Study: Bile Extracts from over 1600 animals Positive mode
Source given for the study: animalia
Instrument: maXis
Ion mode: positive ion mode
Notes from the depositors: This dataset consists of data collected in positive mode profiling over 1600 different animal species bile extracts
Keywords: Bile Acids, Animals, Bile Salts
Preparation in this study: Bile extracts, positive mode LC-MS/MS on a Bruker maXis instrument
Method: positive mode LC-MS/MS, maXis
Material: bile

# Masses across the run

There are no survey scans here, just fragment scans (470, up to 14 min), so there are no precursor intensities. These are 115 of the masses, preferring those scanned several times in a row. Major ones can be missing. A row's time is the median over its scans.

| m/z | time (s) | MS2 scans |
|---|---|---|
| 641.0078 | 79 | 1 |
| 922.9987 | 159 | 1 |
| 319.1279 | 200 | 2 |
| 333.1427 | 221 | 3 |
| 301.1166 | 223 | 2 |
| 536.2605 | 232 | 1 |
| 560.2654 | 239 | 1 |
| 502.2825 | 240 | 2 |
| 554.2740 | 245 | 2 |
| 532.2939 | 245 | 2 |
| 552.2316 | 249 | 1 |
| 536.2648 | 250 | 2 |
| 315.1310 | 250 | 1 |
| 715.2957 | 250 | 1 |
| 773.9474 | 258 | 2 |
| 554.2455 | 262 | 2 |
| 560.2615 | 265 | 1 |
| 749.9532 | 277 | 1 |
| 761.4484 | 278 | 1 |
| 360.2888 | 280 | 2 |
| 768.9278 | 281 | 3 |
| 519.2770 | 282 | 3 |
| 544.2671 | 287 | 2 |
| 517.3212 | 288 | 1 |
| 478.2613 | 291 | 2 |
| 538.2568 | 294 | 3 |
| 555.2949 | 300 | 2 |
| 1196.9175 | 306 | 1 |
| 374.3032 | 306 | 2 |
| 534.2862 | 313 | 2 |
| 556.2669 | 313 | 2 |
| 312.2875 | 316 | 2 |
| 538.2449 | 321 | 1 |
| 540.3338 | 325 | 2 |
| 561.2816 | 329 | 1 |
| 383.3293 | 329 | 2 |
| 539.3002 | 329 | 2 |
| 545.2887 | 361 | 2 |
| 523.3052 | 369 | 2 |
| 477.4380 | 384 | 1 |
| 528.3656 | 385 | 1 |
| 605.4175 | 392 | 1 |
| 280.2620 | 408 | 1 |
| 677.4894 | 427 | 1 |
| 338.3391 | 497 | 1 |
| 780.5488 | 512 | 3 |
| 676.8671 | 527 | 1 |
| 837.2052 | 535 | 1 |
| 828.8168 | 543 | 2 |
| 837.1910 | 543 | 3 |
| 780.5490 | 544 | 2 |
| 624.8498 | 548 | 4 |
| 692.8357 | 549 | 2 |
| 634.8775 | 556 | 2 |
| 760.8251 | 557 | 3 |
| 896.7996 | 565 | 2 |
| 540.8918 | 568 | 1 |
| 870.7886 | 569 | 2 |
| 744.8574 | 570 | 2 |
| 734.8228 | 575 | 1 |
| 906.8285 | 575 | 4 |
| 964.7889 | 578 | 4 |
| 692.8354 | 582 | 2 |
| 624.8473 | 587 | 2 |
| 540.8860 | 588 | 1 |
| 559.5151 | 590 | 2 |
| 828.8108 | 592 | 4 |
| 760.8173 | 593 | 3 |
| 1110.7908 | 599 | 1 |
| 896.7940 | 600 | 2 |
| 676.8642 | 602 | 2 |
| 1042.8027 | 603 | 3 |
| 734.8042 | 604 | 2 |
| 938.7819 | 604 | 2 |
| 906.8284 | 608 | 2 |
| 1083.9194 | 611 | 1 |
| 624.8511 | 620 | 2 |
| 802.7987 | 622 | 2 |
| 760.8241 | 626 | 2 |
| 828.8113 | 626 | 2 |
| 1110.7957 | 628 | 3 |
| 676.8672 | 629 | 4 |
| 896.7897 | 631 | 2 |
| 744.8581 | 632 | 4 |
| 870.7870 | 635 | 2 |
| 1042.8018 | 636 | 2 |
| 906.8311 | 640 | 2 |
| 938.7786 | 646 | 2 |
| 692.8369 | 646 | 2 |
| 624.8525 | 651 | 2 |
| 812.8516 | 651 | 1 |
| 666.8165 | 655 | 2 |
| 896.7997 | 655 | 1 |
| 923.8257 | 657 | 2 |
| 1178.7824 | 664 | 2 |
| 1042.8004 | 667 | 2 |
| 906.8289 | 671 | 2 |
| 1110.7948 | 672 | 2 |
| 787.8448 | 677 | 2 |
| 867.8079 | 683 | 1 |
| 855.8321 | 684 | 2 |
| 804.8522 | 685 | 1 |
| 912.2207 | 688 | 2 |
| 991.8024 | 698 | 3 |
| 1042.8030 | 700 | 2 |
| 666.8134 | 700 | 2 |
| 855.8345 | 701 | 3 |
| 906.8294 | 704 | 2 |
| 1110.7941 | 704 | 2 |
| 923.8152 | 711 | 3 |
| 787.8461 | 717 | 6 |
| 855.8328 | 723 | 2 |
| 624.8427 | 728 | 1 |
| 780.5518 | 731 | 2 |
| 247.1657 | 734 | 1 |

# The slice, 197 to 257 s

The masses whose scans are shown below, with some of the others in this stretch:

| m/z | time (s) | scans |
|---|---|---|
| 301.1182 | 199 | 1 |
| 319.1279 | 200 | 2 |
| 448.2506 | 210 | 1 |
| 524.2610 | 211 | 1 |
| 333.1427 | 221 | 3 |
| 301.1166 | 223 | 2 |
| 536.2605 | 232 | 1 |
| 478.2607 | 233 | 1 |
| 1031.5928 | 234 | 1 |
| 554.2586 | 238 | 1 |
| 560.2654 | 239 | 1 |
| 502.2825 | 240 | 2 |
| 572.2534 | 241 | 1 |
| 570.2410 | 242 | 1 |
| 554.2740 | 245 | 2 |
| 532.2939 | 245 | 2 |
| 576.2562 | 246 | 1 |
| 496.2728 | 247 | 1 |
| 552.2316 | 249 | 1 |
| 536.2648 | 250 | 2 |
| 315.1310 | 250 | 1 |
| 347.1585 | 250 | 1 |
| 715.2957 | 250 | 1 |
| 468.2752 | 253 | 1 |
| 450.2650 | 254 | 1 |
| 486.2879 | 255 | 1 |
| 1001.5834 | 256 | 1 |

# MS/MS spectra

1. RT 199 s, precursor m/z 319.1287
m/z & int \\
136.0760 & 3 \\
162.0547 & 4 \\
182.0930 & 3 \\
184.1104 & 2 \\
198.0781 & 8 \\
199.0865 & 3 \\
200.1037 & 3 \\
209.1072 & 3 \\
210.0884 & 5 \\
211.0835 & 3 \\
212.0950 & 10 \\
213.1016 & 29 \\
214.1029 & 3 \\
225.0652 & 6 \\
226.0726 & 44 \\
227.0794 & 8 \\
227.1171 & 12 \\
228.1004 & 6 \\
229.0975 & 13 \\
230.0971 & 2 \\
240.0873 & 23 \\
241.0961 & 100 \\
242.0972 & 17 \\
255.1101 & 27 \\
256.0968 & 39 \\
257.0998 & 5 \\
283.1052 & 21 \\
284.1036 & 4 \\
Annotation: Ion C16H19N2O5+, likely [M+H]+ of C16H18N2O5; structure open. Confidence 0.94.
Candidates for C16H18N2O5 [M+H]+, with the chance of each: 0.10 C=CC1=C(C)C(O)(C=C2NC(=O)C(CCC(=O)O)=C2C)NC1=O; 0.08 C=CC1=C(C)C(=O)NC1(O)C=C1NC(=O)C(CCC(=O)O)=C1C; 0.05 C=CC1=C(C)C(=O)NC1=CC1(O)NC(=O)C(CCC(=O)O)=C1C; 0.77 other
Fragment ions: 162.0547 C9H8NO2+; 210.0884 C14H12NO+; 213.1016 C13H13N2O+; 225.0652 C13H9N2O2+; 227.0794 C13H11N2O2+ (loss of C3H8O3); 227.1171 C14H15N2O+ (loss of C2H4O4); 228.1004 C14H14NO2+ (loss of C2H5NO3); 229.0975 C13H13N2O2+ (loss of C3H6O3); 241.0961 C14H13N2O2+ (loss of C2H6O3); 255.1101 C15H15N2O2+ (loss of CH2O2 + H2O); 256.0968 C15H14NO3+ (loss of CH5NO2); 283.1052 C16H15N2O3+ (loss of 2 H2O)

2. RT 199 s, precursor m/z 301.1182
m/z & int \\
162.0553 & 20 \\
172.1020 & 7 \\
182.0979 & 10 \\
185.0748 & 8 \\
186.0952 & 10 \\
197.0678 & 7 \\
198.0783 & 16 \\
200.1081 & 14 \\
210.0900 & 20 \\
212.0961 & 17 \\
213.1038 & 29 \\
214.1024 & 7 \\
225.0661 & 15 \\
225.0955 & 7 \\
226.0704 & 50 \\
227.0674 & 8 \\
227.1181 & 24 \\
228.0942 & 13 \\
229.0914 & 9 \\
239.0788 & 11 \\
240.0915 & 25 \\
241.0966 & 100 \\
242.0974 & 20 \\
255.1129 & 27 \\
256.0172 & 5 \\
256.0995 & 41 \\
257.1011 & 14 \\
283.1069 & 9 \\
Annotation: Appears at about the same time as scan 1, and together they fit one molecule, C16H18N2O5, as [M+H]+ there and [M+H-H2O]+ here. The ion is then C16H17N2O4+.
Candidates for C16H16N2O4 [M+H]+, with the chance of each: 0.14 C=CC1=C(C)C(=CC2=NC(=O)C(CCC(=O)O)=C2C)NC1=O; 0.04 CCc1cc(=O)n(C)c2c1C(=O)C1=C(NC(O)C=C1C)C2=O; 0.82 other
Fragment ions: 162.0553 C9H8NO2+; 210.0900 C14H12NO+ (loss of C2H5NO3); 225.0661 C13H9N2O2+ (loss of C3H8O2); 227.0674 C14H11O3+ (loss of C2H6N2O); 227.1181 C14H15N2O+ (loss of C2H2O3); 239.0788 C14H11N2O2+ (loss of C2H6O2); 241.0966 C14H13N2O2+ (loss of C2H4O2); 255.1129 C15H15N2O2+ (loss of CH2O2); 283.1069 C16H15N2O3+ (loss of H2O)

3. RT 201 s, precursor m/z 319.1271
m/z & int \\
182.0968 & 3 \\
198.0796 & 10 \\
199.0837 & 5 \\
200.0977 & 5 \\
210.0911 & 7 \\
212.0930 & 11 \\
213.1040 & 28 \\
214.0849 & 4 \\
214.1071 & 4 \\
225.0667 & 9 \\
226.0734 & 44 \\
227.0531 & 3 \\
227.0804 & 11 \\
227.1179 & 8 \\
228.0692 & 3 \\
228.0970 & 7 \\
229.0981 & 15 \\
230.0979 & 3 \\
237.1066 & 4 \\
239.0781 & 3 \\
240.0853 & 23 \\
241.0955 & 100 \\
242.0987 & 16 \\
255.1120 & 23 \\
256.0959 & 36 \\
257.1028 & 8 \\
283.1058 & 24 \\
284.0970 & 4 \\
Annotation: Ion C16H19N2O5+, likely [M+H]+ of C16H18N2O5; structure open. Confidence 0.93.
Candidates for C16H18N2O5 [M+H]+, with the chance of each: 0.10 C=CC1=C(C)C(O)(C=C2NC(=O)C(CCC(=O)O)=C2C)NC1=O; 0.08 C=CC1=C(C)C(=O)NC1(O)C=C1NC(=O)C(CCC(=O)O)=C1C; 0.05 C=CC1=C(C)C(=O)NC1=CC1(O)NC(=O)C(CCC(=O)O)=C1C; 0.77 other
Fragment ions: 199.0837 C12H11N2O+; 210.0911 C14H12NO+; 225.0667 C13H9N2O2+; 227.0804 C13H11N2O2+ (loss of C3H8O3); 227.1179 C14H15N2O+ (loss of C2H4O4); 229.0981 C13H13N2O2+ (loss of C3H6O3); 240.0853 C11H14NO5+ (loss of C5H5N); 241.0955 C14H13N2O2+ (loss of C2H6O3); 255.1120 C15H15N2O2+ (loss of CH2O2 + H2O); 256.0959 C15H14NO3+ (loss of CH5NO2); 283.1058 C16H15N2O3+ (loss of 2 H2O)

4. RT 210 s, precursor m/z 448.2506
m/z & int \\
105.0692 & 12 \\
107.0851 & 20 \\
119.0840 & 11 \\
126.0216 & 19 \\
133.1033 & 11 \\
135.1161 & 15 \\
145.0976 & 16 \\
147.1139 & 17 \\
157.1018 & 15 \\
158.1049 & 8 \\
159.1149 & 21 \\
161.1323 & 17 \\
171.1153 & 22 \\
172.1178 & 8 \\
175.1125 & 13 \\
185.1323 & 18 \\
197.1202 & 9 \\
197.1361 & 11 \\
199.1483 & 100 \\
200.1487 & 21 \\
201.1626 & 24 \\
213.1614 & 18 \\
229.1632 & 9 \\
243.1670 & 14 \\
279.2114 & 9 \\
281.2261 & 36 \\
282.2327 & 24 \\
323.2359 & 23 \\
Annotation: Best ion formula, uncertain: C25H38NO4S+. Confidence 0.87. Class: Steroids and steroid derivatives.
Fragment ions: 105.0692 C8H9+; 107.0851 C8H11+; 119.0840 C9H11+; 126.0216 C2H8NO3S+; 133.1033 C7H17S+; 135.1161 C10H15+; 157.1018 C12H13+; 159.1149 C12H15+; 161.1323 C12H17+; 171.1153 C13H15+; 185.1323 C14H17+; 197.1361 C12H21S+; 201.1626 C15H21+; 213.1614 C16H21+; 229.1632 C13H25OS+

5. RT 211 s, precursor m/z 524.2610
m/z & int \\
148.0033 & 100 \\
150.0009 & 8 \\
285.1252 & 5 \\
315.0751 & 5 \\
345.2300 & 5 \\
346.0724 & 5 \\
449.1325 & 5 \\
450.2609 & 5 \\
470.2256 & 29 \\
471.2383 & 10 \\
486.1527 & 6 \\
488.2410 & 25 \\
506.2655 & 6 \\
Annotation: Best ion formula, uncertain: C25H43NNaO7S+. Confidence 0.62.
Fragment ions: 450.2609 C23H41NNaO4S+ (loss of C2H2O3)

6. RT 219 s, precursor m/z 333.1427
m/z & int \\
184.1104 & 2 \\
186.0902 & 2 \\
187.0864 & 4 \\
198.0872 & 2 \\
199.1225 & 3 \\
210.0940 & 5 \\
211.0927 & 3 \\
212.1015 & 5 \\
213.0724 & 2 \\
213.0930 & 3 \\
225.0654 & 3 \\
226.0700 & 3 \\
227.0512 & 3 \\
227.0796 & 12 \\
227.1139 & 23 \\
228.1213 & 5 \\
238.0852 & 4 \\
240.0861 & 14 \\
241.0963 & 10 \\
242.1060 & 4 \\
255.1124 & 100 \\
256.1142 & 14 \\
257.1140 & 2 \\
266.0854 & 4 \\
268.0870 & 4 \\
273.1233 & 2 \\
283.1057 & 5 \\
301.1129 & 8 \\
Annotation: Ion C17H21N2O5+, likely [M+H]+ of C17H20N2O5; structure open. Confidence 0.89.
Fragment ions: 227.0796 C13H11N2O2+; 228.1213 C11H18NO4+; 238.0852 C15H12NO2+; 240.0861 C11H14NO5+ (loss of C6H7N); 241.0963 C14H13N2O2+ (loss of C3H8O3); 255.1124 C15H15N2O2+ (loss of C2H6O3); 283.1057 C16H15N2O3+

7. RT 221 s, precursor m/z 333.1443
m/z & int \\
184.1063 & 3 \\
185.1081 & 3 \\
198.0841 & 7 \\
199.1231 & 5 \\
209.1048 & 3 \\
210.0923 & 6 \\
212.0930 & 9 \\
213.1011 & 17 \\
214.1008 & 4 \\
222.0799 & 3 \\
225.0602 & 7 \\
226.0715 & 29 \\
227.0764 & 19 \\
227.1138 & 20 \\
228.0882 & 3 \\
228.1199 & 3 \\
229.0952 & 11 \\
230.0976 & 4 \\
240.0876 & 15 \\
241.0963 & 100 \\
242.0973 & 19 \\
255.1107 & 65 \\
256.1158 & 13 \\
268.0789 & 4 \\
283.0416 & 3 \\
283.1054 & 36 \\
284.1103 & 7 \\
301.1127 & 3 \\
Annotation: Ion C17H21N2O5+, likely [M+H]+ of C17H20N2O5; structure open. Confidence 0.94.
Fragment ions: 199.1231 C13H15N2+; 210.0923 C14H12NO+; 213.1011 C13H13N2O+; 226.0715 C10H12NO5+; 229.0952 C13H13N2O2+; 241.0963 C14H13N2O2+ (loss of C3H8O3); 255.1107 C15H15N2O2+ (loss of C2H6O3); 283.1054 C16H15N2O3+

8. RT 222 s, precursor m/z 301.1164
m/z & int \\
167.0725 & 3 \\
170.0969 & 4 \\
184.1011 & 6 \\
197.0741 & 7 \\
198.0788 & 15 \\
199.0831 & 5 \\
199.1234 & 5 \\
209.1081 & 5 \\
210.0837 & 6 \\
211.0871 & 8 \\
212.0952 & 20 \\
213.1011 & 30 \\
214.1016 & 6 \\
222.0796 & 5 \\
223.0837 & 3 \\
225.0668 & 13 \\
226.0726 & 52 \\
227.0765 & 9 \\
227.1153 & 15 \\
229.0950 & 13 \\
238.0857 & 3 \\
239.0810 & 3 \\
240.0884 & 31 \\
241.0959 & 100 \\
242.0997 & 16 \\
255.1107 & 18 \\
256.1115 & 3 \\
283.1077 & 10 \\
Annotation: Ion C16H17N2O4+, likely [M+H]+ of C16H16N2O4; structure open. Confidence 0.77.
Fragment ions: 170.0969 C12H12N+; 199.1234 C13H15N2+; 209.1081 C14H13N2+ (loss of C2H4O4); 211.0871 C13H11N2O+ (loss of C3H6O3); 213.1011 C13H13N2O+ (loss of C3H4O3); 225.0668 C13H9N2O2+ (loss of C3H8O2); 227.1153 C14H15N2O+ (loss of C2H2O3); 229.0950 C13H13N2O2+ (loss of C3H4O2); 241.0959 C14H13N2O2+ (loss of C2H4O2); 255.1107 C15H15N2O2+ (loss of CH2O2); 283.1077 C16H15N2O3+ (loss of H2O)

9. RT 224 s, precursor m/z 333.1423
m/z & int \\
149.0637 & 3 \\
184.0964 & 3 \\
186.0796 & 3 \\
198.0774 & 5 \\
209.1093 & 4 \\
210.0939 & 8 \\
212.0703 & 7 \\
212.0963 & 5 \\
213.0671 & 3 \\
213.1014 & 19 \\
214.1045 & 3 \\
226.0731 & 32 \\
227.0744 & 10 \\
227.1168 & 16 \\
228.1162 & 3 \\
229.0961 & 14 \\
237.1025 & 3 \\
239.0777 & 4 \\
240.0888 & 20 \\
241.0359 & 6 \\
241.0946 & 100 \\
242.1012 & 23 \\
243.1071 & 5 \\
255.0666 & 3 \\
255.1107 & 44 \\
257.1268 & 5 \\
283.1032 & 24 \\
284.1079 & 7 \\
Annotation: Ion C17H21N2O5+, likely [M+H]+ of C17H20N2O5; structure open. Confidence 0.92.
Fragment ions: 212.0703 C13H10NO2+; 213.1014 C13H13N2O+; 227.1168 C14H15N2O+; 229.0961 C13H13N2O2+; 241.0946 C14H13N2O2+ (loss of C3H8O3); 242.1012 C11H16NO5+ (loss of C6H5N); 255.1107 C15H15N2O2+ (loss of C2H6O3); 257.1268 C15H17N2O2+ (loss of C2H4O3); 283.1032 C16H15N2O3+

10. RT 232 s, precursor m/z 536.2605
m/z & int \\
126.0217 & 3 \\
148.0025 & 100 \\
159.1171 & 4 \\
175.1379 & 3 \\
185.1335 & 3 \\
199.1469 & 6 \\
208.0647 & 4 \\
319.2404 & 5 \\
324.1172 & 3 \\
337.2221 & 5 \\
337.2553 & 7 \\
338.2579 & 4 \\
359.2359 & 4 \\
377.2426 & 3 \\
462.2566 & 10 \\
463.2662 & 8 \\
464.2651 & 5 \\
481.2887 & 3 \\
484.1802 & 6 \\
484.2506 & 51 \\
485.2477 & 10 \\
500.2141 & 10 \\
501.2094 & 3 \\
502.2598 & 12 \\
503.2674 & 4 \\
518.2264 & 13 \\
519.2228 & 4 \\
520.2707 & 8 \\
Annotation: Best ion formula, uncertain: C26H43NNaO7S+. Confidence 0.54. Class: Steroids and steroid derivatives.
Fragment ions: 199.1469 C15H19+; 208.0647 C7H14NO4S+; 337.2221 C16H33O7+

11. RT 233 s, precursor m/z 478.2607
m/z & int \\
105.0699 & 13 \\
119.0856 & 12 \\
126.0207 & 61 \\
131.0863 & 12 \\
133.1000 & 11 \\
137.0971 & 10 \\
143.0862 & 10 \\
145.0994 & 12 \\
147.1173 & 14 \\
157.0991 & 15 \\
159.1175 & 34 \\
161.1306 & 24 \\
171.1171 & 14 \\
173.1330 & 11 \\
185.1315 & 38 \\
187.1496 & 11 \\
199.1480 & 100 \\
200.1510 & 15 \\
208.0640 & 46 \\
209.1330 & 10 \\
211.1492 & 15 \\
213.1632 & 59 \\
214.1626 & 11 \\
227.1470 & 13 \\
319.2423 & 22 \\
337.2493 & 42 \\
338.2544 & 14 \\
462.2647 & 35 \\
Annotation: Tentatively CC(CCC(=O)NCCS(=O)(=O)O)C1CCC2C3C(O)CC4CC(=O)CCC4(C)C3CC(O)C12C or a related isomer (C26H43NO7S, [M+H-2H2O]+). Confidence 0.57.
Fragment ions: 105.0699 C8H9+; 119.0856 C9H11+; 126.0207 C2H8NO3S+; 131.0863 C10H11+; 133.1000 C10H13+; 143.0862 C11H11+; 145.0994 C11H13+; 147.1173 C11H15+; 157.0991 C12H13+; 159.1175 C12H15+; 161.1306 C12H17+; 171.1171 C13H15+; 185.1315 C14H17+; 187.1496 C11H23S+; 199.1480 C15H19+; 208.0640 C7H14NO4S+; 213.1632 C16H21+; 214.1626 C12H24NS+; 227.1470 C13H23OS+; 337.2493 C24H33O+

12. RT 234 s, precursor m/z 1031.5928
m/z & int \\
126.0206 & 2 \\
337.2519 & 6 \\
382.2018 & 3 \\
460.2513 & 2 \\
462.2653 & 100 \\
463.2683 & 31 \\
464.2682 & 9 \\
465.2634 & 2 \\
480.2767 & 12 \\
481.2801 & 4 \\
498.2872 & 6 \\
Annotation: Composition C52H91N2O14S2+; not identified further. Confidence 1.00.

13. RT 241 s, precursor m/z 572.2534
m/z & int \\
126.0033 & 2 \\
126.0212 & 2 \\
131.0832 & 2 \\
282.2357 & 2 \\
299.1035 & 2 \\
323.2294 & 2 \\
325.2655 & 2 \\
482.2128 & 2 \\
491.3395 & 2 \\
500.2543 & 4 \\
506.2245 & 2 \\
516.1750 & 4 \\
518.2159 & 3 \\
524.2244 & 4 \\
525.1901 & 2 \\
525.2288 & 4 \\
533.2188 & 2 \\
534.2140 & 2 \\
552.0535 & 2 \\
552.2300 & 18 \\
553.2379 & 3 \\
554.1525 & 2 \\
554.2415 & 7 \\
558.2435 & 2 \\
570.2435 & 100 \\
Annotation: Not annotated.

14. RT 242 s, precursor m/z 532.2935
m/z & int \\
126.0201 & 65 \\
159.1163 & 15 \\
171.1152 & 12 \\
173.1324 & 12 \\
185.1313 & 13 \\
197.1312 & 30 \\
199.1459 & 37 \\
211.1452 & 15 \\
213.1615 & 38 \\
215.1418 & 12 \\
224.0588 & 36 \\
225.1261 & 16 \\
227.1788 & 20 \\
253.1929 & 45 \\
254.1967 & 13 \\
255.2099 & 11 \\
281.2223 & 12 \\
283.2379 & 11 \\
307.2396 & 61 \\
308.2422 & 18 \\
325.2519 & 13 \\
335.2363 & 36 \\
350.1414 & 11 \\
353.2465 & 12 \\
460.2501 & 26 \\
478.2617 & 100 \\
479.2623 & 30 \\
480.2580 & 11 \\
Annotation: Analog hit: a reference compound | CC(CCC(O)C(C)C(=O)NCCS(=O)(=O)O)C1CCC2C3C(O)CC4CC(O)CCC4(C)C3CC(O)C12C | [M+H]+ | delta -42.0470 | -C3H6. 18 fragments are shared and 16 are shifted. That gives C26H45NO8S ([M+H]+). Treat the relationship as a lead only.
Fragment ions: 126.0201 C2H8NO3S+; 159.1163 C12H15+; 171.1152 C13H15+; 173.1324 C13H17+; 185.1313 C14H17+; 197.1312 C15H17+; 199.1459 C15H19+; 211.1452 C16H19+; 213.1615 C16H21+; 225.1261 C16H17O+; 227.1788 C17H23+; 253.1929 C19H25+; 281.2223 C21H29+; 307.2396 C23H31+; 460.2501 C26H38NO4S+; 478.2617 C26H40NO5S+ (loss of 3 H2O); 480.2580 C22H42NO8S+ (loss of C4H4)

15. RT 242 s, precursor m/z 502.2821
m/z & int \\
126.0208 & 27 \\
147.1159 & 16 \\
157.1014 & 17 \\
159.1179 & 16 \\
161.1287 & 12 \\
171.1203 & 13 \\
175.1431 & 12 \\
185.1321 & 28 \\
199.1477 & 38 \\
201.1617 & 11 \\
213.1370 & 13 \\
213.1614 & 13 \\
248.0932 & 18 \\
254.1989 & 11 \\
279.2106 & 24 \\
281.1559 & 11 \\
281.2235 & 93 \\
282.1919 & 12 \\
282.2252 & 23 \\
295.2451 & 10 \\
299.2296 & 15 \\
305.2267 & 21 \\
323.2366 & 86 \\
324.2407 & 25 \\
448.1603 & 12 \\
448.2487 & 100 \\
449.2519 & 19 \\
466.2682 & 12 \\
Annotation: [M+H]+ of C25H43NO7S; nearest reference CC(CC(=O)NCCS(=O)(=O)O)C1CCC2C3C(O)CC4CC(O)CCC4(C)C3CC(O)C12C, or a close isomer.
Fragment ions: 126.0208 C2H8NO3S+; 147.1159 C11H15+; 157.1014 C12H13+; 159.1179 C9H19S+; 171.1203 C10H19S+; 185.1321 C14H17+; 199.1477 C15H19+; 201.1617 C15H21+; 213.1614 C16H21+; 248.0932 C10H18NO4S+; 279.2106 C18H31S+; 295.2451 C19H35S+; 448.2487 C25H38NO4S+ (loss of 3 H2O)

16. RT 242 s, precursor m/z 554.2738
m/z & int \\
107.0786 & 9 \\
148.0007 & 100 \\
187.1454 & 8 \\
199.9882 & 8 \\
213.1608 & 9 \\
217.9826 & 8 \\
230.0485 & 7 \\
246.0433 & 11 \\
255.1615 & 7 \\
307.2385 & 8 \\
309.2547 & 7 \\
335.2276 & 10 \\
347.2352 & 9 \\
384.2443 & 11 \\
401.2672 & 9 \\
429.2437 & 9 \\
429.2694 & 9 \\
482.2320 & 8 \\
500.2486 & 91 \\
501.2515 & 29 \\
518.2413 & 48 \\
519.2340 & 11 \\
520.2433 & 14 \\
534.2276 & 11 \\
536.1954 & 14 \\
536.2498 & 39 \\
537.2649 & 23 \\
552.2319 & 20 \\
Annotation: Appears at about the same time as scan 14, and together they fit one molecule, C26H45NO8S, as [M+H]+ there and [M+Na]+ here. The ion is then C26H45NNaO8S+.

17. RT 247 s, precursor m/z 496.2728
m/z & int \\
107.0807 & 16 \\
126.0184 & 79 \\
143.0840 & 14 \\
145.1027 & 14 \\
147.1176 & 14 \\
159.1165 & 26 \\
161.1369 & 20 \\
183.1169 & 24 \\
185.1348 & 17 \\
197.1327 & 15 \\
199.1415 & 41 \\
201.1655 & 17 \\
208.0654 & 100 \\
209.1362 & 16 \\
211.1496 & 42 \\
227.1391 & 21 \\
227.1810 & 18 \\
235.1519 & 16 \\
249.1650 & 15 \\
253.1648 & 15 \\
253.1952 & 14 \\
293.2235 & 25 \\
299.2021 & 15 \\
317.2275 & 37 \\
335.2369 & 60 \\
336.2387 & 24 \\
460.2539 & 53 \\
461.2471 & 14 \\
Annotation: Composition C26H42NO6S+; not identified further. Confidence 0.98. Class: Steroids and steroid derivatives.
Fragment ions: 126.0184 C5H4NO3+; 143.0840 C11H11+; 145.1027 C8H17S+; 159.1165 C12H15+; 183.1169 C14H15+; 185.1348 C11H21S+; 201.1655 C12H25S+; 211.1496 C13H23S+; 227.1810 C14H27S+; 253.1648 C11H25O6+; 293.2235 C22H29+; 460.2539 C26H38NO4S+ (loss of 2 H2O)

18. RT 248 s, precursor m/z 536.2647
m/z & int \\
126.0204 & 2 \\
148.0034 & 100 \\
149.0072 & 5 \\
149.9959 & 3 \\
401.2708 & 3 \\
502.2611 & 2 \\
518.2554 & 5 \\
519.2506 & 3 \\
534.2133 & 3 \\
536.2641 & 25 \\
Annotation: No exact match. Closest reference: (((3a,23R)-3,23-dihydroxy-24-oxocholan-24-yl)amino)ethanesulfonic acid, CC(CC(O)C(=O)NCCS(=O)(=O)O)C1CCC2C3CCC4CC(O)CCC4(C)C3CCC12C ([M+Na]+ 522.2860), shifted by +13.9793 (+O -H2). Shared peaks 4, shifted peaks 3. Ion C26H43NNaO7S+, neutral C26H43NO7S. The scaffold is a hypothesis.
Fragment ions: 126.0204 C2H8NO3S+; 149.9959 C5H5NNaOS+; 518.2554 C26H41NNaO6S+ (loss of H2O); 536.2641 precursor

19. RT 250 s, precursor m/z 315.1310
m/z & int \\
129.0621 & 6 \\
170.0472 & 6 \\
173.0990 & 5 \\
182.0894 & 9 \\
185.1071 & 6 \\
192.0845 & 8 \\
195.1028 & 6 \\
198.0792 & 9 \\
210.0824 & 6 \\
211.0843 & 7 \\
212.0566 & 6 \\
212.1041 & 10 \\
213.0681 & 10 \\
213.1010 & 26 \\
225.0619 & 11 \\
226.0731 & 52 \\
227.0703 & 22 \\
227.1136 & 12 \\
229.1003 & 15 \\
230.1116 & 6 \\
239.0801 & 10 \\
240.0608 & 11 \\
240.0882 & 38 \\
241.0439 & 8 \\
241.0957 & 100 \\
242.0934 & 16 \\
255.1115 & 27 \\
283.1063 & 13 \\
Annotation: Ion C17H19N2O4+, likely [M+H]+ of C17H18N2O4; structure open. This scan alone may not settle the call. Confidence 0.86.
Fragment ions: 185.1071 C12H13N2+; 211.0843 C13H11N2O+; 212.1041 C14H14NO+; 213.1010 C13H13N2O+; 227.0703 C14H11O3+ (loss of C3H8N2O); 239.0801 C14H11N2O2+ (loss of C3H8O2); 241.0957 C14H13N2O2+ (loss of C3H6O2); 255.1115 C15H15N2O2+ (loss of C2H4O2); 283.1063 C16H15N2O3+ (loss of CH4O)

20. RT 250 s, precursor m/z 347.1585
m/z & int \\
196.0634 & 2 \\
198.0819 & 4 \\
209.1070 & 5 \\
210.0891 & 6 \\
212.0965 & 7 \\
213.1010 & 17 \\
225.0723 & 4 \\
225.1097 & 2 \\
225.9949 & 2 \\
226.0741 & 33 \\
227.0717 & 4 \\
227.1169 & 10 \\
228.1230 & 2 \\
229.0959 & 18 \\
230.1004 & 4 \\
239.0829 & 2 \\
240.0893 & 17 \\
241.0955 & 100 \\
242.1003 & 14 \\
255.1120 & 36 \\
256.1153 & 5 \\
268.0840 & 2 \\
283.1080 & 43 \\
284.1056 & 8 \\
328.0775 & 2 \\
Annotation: Ion C18H23N2O5+, likely [M+H]+ of C18H22N2O5; structure open. Confidence 0.93.
Fragment ions: 209.1070 C14H13N2+; 210.0891 C14H12NO+; 213.1010 C13H13N2O+; 225.0723 C11H13O5+; 227.1169 C14H15N2O+; 229.0959 C13H13N2O2+; 241.0955 C14H13N2O2+; 255.1120 C15H15N2O2+ (loss of C3H8O3); 283.1080 C16H15N2O3+

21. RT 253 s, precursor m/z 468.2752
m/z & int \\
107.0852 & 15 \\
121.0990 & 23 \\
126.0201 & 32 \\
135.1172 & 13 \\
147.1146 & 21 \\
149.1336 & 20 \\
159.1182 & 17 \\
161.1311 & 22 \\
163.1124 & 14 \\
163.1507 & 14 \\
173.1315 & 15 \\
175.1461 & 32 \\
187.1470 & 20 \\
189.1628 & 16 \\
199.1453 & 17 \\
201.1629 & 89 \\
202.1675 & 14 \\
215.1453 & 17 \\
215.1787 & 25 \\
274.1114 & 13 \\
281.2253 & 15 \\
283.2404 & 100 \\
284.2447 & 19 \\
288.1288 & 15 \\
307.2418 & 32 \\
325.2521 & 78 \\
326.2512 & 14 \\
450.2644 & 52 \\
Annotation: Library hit: CC(CC(=O)NCCS(=O)(=O)O)C1CCC2C3C(O)CC4CC(O)CCC4(C)C3CCC12C; C25H43NO6S; [M+H-H2O]+.
Fragment ions: 107.0852 C8H11+; 121.0990 C9H13+; 126.0201 C2H8NO3S+; 135.1172 C10H15+; 147.1146 C11H15+; 159.1182 C9H19S+; 161.1311 C12H17+; 173.1315 C13H17+; 175.1461 C13H19+; 187.1470 C14H19+; 189.1628 C14H21+; 199.1453 C15H19+; 201.1629 C15H21+; 215.1453 C12H23OS+; 215.1787 C16H23+; 274.1114 C12H20NO4S+; 283.2404 C21H31+; 326.2512 C19H36NOS+; 450.2644 C25H40NO4S+ (loss of H2O)

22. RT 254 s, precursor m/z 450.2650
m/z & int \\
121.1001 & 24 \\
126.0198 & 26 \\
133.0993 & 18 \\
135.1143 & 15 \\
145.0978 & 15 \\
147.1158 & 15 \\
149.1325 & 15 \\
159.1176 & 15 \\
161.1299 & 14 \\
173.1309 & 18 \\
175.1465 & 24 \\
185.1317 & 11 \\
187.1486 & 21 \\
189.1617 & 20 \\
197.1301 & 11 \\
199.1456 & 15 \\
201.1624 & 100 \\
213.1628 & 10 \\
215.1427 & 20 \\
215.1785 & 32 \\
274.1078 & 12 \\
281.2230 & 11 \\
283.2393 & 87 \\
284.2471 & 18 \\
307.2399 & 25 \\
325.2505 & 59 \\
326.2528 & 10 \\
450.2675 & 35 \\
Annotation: Appears at about the same time as scan 21, and together they fit one molecule, C25H43NO6S, as [M+H-H2O]+ there and [M+H-2H2O]+ here. That would make the ion C25H40NO4S+.
Fragment ions: 121.1001 C9H13+; 126.0198 C2H8NO3S+; 133.0993 C10H13+; 135.1143 C10H15+; 147.1158 C11H15+; 149.1325 C11H17+; 161.1299 C12H17+; 173.1309 C13H17+; 175.1465 C13H19+; 185.1317 C14H17+; 189.1617 C14H21+; 197.1301 C15H17+; 199.1456 C15H19+; 201.1624 C15H21+; 213.1628 C16H21+; 215.1427 C15H19O+; 215.1785 C16H23+; 281.2230 C21H29+; 283.2393 C21H31+; 307.2399 C23H31+; 450.2675 precursor

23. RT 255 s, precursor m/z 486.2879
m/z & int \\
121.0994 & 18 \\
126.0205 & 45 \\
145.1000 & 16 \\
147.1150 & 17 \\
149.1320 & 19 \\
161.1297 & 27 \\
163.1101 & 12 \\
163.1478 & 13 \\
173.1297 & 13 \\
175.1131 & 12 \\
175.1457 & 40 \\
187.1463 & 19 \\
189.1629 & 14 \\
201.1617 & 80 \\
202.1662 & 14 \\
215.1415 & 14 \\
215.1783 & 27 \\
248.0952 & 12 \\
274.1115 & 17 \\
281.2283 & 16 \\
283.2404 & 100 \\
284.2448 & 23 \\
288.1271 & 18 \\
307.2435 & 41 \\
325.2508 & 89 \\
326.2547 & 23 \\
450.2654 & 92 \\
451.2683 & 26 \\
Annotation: Appears at about the same time as scan 21, and together they fit one molecule, C25H43NO6S, as [M+H-H2O]+ there and [M+H]+ here. [M+H]+ of C25H43NO6S; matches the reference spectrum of CC(CC(=O)NCCS(=O)(=O)O)C1CCC2C3C(O)CC4CC(O)CCC4(C)C3CCC12C. Regioisomers cannot be ruled out by MS2.
Fragment ions: 121.0994 C9H13+; 126.0205 C2H8NO3S+; 145.1000 C11H13+; 147.1150 C11H15+; 149.1320 C11H17+; 163.1101 C11H15O+; 163.1478 C12H19+; 173.1297 C13H17+; 175.1131 C9H19OS+; 175.1457 C13H19+; 187.1463 C14H19+; 189.1629 C14H21+; 201.1617 C15H21+; 215.1415 C15H19O+; 215.1783 C16H23+; 274.1115 C12H20NO4S+; 281.2283 C18H33S+; 283.2404 C21H31+; 288.1271 C13H22NO4S+; 450.2654 C25H40NO4S+ (loss of 2 H2O)

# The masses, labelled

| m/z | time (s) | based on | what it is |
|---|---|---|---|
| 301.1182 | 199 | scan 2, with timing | probably [M+H-H2O]+ of the molecule that gives 319.1279 (C16H18N2O5) |
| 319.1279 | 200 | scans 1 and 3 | probably C16H18N2O5 [M+H]+ |
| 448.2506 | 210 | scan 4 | tentatively C25H38NO4S+ |
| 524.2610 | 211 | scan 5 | tentatively C25H43NNaO7S+ |
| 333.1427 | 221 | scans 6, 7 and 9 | probably C17H20N2O5 [M+H]+ |
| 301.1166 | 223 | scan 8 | probably C16H16N2O4 [M+H]+ |
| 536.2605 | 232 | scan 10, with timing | probably [M+Na]+ of the molecule that gives 478.2607 (C26H43NO7S) |
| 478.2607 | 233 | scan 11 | tentatively CC(CCC(=O)NCCS(=O)(=O)O)C1CCC2C3C(O)CC4CC(=O)CCC4(C)C3CC(O)C12C or an isomer, C26H43NO7S [M+H-2H2O]+ |
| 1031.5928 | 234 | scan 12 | C52H91N2O14S2+ |
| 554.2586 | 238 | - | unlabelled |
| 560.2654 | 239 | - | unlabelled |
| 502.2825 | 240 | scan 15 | tentatively CC(CC(=O)NCCS(=O)(=O)O)C1CCC2C3C(O)CC4CC(O)CCC4(C)C3CC(O)C12C or an isomer, C25H43NO7S [M+H]+ |
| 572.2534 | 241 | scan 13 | unlabelled |
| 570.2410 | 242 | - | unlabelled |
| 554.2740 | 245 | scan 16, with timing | probably [M+Na]+ of the molecule that gives 532.2939 (C26H45NO8S) |
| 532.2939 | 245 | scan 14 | probably C26H45NO8S [M+H]+ |
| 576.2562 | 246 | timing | probably [M+2Na-H]+ of the molecule that gives 532.2939 (C26H45NO8S) |
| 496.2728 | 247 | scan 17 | C26H42NO6S+ |
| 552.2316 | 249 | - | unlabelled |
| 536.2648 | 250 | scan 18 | probably C26H43NO7S [M+Na]+ |
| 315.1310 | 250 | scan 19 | probably C17H18N2O4 [M+H]+ |
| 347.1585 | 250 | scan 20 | probably C18H22N2O5 [M+H]+ |
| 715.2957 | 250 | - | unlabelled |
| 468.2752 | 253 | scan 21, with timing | probably [M+H-H2O]+ of the molecule that gives 486.2879 (C25H43NO6S) |
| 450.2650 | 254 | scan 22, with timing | probably [M+H-2H2O]+ of the molecule that gives 486.2879 (C25H43NO6S) |
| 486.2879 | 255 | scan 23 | putatively CC(CC(=O)NCCS(=O)(=O)O)C1CCC2C3C(O)CC4CC(O)CCC4(C)C3CCC12C, C25H43NO6S [M+H]+ |
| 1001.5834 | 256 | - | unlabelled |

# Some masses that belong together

- At 200 s, 2 masses probably come from one molecule, C16H18N2O5: 319.1279 [M+H]+ and 301.1182 [M+H-H2O]+.
- At 233 s, 2 masses probably come from one molecule, tentatively CC(CCC(=O)NCCS(=O)(=O)O)C1CCC2C3C(O)CC4CC(=O)CCC4(C)C3CC(O)C12C or an isomer (C26H43NO7S): 478.2607 [M+H-2H2O]+ and 536.2605 [M+Na]+.
- At 245 s, 3 masses probably come from one molecule, C26H45NO8S: 532.2939 [M+H]+, 554.2740 [M+Na]+ and 576.2562 [M+2Na-H]+.
- At 255 s, 3 masses probably come from one molecule, putatively CC(CC(=O)NCCS(=O)(=O)O)C1CCC2C3C(O)CC4CC(O)CCC4(C)C3CCC12C (C25H43NO6S): 486.2879 [M+H]+, 468.2752 [M+H-H2O]+ and 450.2650 [M+H-2H2O]+.